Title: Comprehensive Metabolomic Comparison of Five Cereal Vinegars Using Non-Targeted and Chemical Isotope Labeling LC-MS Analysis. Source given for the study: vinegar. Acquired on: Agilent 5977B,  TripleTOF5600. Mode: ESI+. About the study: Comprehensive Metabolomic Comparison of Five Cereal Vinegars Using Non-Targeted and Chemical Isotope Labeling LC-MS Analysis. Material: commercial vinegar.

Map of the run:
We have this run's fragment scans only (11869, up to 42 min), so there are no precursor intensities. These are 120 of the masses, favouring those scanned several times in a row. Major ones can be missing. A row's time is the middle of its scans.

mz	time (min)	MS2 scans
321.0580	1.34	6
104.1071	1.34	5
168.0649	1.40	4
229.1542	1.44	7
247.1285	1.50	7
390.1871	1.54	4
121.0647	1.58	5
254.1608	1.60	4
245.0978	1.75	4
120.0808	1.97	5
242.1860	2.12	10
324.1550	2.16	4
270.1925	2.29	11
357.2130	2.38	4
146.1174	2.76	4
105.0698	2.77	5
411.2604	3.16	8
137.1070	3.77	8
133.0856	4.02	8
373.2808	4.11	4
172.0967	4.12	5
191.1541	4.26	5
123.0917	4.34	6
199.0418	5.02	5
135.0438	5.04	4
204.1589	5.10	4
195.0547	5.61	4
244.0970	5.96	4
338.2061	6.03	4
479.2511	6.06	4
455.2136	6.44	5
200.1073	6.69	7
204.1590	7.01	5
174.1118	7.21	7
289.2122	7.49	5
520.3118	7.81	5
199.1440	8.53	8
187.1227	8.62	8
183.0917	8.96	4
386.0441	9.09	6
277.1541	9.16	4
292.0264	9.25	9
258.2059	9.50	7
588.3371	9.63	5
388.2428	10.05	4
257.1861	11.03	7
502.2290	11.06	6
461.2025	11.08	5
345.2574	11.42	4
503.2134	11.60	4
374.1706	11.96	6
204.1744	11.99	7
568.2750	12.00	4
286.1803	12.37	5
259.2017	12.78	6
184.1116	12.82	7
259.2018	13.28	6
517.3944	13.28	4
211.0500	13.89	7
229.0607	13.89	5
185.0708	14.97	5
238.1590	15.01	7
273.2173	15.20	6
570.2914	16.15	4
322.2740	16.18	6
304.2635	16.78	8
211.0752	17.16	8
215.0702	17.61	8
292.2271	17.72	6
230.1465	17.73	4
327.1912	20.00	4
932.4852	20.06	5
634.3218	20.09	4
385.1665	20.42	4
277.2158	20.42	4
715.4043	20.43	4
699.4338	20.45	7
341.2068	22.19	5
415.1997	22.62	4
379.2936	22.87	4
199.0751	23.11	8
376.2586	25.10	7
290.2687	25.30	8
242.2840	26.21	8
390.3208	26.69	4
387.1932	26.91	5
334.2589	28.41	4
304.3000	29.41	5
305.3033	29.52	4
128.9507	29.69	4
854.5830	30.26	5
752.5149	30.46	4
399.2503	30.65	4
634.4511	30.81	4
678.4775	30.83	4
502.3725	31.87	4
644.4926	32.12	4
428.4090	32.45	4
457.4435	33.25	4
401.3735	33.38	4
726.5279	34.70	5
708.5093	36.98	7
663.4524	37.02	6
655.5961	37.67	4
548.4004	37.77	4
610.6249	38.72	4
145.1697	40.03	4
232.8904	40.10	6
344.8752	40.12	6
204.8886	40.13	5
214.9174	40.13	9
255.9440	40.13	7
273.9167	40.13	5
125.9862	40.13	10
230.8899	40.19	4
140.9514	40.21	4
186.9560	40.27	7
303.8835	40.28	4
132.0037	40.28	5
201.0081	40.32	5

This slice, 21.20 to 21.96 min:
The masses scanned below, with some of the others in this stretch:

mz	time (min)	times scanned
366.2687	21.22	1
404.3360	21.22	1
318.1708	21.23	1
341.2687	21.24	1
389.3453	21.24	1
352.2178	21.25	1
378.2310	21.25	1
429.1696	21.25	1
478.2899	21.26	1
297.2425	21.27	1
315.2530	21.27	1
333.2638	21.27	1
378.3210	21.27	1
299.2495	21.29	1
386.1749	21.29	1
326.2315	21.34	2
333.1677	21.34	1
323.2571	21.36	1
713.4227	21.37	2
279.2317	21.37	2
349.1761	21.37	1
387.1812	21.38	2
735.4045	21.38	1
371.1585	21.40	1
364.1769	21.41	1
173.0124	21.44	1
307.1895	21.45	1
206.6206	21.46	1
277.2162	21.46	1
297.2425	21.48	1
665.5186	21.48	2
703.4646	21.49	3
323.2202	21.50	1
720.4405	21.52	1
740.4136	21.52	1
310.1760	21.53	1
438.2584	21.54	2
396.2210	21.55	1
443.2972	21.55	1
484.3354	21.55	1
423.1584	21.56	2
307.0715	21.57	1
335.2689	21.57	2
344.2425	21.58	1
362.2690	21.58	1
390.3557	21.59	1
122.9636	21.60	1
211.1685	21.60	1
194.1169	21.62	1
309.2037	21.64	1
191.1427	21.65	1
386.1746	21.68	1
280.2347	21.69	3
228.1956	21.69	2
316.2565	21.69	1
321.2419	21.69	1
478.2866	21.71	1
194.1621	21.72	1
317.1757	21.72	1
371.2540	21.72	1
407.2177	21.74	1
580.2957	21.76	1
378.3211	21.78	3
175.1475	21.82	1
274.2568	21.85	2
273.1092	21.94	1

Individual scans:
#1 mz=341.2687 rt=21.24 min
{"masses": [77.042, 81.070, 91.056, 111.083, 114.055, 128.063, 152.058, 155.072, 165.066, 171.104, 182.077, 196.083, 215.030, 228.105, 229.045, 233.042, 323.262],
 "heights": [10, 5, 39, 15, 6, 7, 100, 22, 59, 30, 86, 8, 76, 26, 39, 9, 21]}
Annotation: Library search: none. No confident formula. Small ions: 114.055 C5H8NO2+, 81.070 C6H9+.

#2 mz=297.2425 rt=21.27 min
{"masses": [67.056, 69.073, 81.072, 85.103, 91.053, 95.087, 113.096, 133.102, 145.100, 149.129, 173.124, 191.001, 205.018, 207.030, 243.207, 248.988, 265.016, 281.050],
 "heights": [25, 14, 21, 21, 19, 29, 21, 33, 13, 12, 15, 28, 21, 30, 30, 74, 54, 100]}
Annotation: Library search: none. No confident formula. Small ions: 95.087 C7H11+.

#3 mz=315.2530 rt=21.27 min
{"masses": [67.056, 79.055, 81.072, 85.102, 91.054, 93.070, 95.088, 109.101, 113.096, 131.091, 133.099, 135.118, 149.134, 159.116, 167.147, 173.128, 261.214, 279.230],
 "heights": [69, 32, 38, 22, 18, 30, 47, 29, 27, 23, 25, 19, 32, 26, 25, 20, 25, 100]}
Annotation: The ion is C18H35O4+. A better scan would help confirm this. Much of the strong signal is not assigned to this ion.

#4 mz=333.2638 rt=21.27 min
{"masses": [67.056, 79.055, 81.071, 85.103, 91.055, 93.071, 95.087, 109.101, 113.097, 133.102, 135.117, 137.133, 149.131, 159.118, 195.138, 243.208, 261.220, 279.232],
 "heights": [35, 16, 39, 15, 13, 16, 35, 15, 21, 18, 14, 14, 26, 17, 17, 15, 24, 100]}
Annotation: Tentative composition C18H37O5+. Another ion of the same compound would help confirm this. Estimated probability 0.85.
Peaks: m/z 79.055 C6H7+; m/z 91.055 C7H7+; m/z 93.071 C7H9+; m/z 95.087 C7H11+; m/z 109.101 C8H13+; m/z 113.097 C7H13O+; m/z 133.102 C10H13+; m/z 135.117 C10H15+; m/z 137.133 C10H17+; m/z 149.131 C11H17+; m/z 159.118 C12H15+; m/z 261.220 C18H29O+; m/z 279.232 C18H31O2+

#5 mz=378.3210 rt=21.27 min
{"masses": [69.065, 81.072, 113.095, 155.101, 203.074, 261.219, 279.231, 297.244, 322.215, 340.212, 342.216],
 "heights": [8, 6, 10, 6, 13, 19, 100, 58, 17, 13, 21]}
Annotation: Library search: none. Candidate ion formulas, none certain: C20H44NO5+, score 0.56. If C20H44NO5+: peaks explained: 297.244 C18H33O3+, 279.231 C18H31O2+, 113.095 C7H13O+.

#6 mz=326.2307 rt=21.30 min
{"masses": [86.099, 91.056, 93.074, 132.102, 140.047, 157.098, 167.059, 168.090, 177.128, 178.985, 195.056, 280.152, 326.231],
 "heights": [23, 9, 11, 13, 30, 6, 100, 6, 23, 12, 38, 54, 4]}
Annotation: Tentative composition C18H32NO4+. A better scan would help confirm this. Estimated probability 0.74.
Peaks: m/z 132.102 C6H14NO2+; m/z 177.128 C12H17O+; m/z 326.231 C18H32NO4+ (precursor)
Structure candidates for C18H31NO4 [M+H]+, most likely first: 10-Nitrolinoleic acid, CCCCCC=CCC(=CCCCCCCCC(=O)O)[N+](=O)[O-]: 0.09; N-[[3-Hydroxy-2-(2-pentenyl)cyclopentyl]acetyl]isoleucine, CCC=CCC1C(O)CCC1CC(=O)NC(C(=O)O)C(C)CC: 0.06; none of these: 0.85

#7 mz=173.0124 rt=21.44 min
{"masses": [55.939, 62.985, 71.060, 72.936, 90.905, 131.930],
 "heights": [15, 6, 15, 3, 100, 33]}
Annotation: Likely inorganic or metal-containing ion. Estimated probability 0.80.

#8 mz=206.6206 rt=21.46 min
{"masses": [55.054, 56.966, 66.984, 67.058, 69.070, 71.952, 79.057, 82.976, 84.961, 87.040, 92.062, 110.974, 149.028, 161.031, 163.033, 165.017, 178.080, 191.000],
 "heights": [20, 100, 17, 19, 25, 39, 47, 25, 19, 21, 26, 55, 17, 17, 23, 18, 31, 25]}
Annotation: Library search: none. No confident formula.

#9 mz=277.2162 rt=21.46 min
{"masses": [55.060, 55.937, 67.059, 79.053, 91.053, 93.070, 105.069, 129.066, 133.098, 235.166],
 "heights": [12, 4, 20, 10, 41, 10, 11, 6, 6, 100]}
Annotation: Tentative composition C18H29O2+. The call may need more than this one scan. Much of the strong signal is not assigned to this ion.

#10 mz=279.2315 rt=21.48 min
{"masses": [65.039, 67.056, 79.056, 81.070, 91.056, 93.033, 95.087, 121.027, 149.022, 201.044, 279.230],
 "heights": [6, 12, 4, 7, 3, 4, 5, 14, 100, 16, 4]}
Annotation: Tentative composition C18H31O2+. Another ion of the same compound would help confirm this. Much of the strong signal is not assigned to this ion.

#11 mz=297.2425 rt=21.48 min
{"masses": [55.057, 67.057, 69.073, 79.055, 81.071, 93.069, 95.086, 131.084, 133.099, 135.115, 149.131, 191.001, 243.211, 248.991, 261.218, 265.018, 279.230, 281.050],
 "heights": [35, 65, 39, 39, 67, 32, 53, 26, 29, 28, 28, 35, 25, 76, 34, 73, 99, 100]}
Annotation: Tentative composition C18H33O3+. Much of the strong signal is not assigned to this ion.

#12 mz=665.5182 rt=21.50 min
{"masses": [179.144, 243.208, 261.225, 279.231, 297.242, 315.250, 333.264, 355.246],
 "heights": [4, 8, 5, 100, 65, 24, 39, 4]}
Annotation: The ion is C36H73O10+. Estimated probability 0.99.
Peaks: m/z 279.231 C18H31O2+; m/z 297.242 C18H33O3+; m/z 333.264 C18H37O5+; m/z 355.246 C20H35O5+

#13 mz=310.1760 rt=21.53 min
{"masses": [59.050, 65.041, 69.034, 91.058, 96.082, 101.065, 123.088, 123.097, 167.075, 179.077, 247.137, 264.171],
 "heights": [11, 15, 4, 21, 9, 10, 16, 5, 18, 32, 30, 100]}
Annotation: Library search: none. No confident formula. Neutral losses: CH2O2 to 264.171. Small ions: 59.050 C3H7O+.

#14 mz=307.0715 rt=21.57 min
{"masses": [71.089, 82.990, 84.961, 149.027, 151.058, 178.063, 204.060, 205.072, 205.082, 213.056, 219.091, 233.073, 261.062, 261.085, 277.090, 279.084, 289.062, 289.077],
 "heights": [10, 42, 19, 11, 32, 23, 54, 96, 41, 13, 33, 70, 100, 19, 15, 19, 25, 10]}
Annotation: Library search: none. No confident formula. Neutral losses: H2O to 289.062, C2H2O3 to 233.073.

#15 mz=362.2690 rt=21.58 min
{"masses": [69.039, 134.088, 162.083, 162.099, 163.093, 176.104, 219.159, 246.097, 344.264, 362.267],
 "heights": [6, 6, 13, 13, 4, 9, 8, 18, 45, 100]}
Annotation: Tentative composition C22H36NO3+.

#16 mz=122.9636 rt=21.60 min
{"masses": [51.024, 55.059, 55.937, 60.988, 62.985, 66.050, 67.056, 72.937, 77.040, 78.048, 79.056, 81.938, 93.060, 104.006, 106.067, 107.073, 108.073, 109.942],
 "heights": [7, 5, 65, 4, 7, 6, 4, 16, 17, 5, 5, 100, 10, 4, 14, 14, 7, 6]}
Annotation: Likely inorganic or metal-containing ion. Estimated probability 0.80.

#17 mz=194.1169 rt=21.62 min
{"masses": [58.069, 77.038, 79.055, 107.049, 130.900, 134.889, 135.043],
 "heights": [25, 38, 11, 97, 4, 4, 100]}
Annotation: The ion is C11H16NO2+. Estimated probability 1.00.
Peaks: m/z 77.038 C6H5+; m/z 79.055 C6H7+; m/z 107.049 C7H7O+
Structure candidates for C11H16NO2 [M]+, most likely first: (4-carboxyphenyl)methyl-trimethylazanium, C[N+](C)(C)Cc1ccc(C(=O)O)cc1: 0.12; C[N+](C)(C)CC(=O)c1ccc(O)cc1 (in silico): 0.05; none of these: 0.83

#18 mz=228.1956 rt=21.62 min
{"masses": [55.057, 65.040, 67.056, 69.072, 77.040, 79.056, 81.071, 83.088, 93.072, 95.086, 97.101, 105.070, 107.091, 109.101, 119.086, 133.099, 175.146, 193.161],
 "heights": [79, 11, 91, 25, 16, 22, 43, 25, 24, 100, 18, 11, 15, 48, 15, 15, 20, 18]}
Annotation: The ion is C13H26NO2+. A better scan would help confirm this. Much of the strong signal is not assigned to this ion.

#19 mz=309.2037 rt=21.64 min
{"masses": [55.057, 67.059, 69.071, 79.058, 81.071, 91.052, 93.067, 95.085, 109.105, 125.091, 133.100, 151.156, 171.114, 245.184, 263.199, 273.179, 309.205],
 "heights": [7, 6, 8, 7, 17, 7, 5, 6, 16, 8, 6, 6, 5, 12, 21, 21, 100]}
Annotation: Tentative composition C18H29O4+. May be an in-source fragment.

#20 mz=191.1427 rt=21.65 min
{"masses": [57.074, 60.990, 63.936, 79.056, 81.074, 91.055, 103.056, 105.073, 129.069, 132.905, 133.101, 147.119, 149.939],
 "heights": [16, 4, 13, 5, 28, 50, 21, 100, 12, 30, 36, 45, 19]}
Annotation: Likely formula C13H18O ([M+H]+, ion C13H19O+). Much of the strong signal is not assigned to this ion.

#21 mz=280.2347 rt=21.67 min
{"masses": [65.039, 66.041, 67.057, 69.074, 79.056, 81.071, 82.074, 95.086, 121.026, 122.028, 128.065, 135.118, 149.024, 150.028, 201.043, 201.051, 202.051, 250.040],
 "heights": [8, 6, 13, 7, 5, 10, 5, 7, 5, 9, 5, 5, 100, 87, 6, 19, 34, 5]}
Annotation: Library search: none. No confident formula. Small ions: 65.039 C5H5+.

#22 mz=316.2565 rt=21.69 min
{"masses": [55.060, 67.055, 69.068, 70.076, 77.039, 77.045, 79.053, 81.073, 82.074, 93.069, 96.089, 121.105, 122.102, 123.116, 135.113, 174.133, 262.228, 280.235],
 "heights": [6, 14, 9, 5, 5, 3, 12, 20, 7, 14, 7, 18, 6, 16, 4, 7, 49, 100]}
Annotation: The ion is C18H35O4+. What was isolated is the M+1 isotope of that ion.

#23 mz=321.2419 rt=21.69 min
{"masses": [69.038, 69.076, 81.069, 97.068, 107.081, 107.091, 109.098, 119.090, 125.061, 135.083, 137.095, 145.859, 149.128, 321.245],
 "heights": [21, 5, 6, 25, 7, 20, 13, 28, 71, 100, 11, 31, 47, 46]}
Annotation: Tentative composition C20H33O3+. Much of the strong signal is not assigned to this ion.

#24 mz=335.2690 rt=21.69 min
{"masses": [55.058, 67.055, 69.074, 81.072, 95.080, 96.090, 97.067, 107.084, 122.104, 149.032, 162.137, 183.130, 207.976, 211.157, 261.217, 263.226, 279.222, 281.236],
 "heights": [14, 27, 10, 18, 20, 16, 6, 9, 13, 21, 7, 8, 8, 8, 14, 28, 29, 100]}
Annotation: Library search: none. Candidate ion formulas, none certain: C20H35N2O2+, score 0.14. Neutral losses: 3 H2O to 281.236. Small ions: 67.055 C5H7+.

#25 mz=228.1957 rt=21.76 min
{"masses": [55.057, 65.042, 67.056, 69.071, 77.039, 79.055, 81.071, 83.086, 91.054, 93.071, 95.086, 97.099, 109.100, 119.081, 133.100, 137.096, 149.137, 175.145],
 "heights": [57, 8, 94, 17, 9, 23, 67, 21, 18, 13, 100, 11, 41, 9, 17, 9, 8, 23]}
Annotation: The ion is C13H26NO2+. Estimated probability 1.00.
Peaks: m/z 69.071 C5H9+; m/z 77.039 C6H5+; m/z 79.055 C6H7+; m/z 81.071 C6H9+; m/z 83.086 C6H11+; m/z 91.054 C7H7+; m/z 95.086 C7H11+; m/z 109.100 C8H13+

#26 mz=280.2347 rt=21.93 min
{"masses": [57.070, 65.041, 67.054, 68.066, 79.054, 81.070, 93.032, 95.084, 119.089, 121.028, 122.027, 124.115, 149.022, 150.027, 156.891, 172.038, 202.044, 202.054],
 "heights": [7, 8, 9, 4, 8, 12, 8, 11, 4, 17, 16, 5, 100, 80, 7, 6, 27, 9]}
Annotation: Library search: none. No confident formula. Small ions: 79.054 C6H7+, 67.054 C5H7+, 57.070 C4H9+.

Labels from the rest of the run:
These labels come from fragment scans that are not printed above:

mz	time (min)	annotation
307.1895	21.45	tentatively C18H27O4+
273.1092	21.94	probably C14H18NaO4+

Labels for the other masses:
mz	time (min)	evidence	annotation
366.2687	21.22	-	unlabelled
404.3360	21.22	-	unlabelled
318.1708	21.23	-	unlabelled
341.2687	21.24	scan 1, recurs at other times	unlabelled (perhaps background, or a peak's tail)
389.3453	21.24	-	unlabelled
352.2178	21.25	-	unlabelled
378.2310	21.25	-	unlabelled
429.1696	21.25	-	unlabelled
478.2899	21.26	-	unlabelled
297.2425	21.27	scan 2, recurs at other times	unlabelled (perhaps background, or a peak's tail)
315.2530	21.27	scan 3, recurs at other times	probably C18H35O4+ (the spectrum may be mixed) (perhaps background, or a peak's tail)
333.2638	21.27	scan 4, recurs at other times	tentatively C18H37O5+ (perhaps background, or a peak's tail)
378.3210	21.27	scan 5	unlabelled
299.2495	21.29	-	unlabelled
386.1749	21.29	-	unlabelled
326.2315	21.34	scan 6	tentatively C18H32NO4+
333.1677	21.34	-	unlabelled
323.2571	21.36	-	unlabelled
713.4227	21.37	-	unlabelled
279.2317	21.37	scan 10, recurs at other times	tentatively C18H31O2+ (the spectrum may be mixed) (perhaps background, or a peak's tail)
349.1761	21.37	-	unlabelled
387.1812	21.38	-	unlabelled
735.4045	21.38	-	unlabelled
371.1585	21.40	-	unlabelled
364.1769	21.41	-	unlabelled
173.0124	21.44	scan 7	probably an inorganic or metal-containing ion
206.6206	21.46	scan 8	unlabelled
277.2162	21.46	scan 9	tentatively C18H29O2+ (the spectrum may be mixed)
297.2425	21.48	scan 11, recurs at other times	tentatively C18H33O3+ (the spectrum may be mixed) (perhaps background, or a peak's tail)
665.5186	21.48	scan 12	C36H73O10+
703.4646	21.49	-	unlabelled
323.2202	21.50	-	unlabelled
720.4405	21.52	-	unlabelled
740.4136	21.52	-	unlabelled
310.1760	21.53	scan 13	unlabelled
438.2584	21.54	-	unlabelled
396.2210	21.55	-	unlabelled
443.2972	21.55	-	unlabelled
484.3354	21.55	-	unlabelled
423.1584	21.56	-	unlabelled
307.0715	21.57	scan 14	unlabelled
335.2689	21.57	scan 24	unlabelled
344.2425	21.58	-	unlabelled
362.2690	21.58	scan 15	tentatively C22H36NO3+
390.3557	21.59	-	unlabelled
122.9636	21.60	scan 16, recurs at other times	probably an inorganic or metal-containing ion (perhaps background, or a peak's tail)
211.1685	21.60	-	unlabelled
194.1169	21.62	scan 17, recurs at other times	C11H16NO2+ (perhaps background, or a peak's tail)
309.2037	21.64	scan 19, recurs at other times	tentatively C18H29O4+ (perhaps background, or a peak's tail)
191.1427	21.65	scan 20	probably C13H18O [M+H]+ (the spectrum may be mixed)
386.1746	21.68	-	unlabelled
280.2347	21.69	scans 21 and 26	unlabelled
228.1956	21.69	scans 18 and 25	probably C13H26NO2+ (the spectrum may be mixed)
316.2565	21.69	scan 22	perhaps an isotope peak of C18H35O4+
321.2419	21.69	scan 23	tentatively C20H33O3+ (the spectrum may be mixed)
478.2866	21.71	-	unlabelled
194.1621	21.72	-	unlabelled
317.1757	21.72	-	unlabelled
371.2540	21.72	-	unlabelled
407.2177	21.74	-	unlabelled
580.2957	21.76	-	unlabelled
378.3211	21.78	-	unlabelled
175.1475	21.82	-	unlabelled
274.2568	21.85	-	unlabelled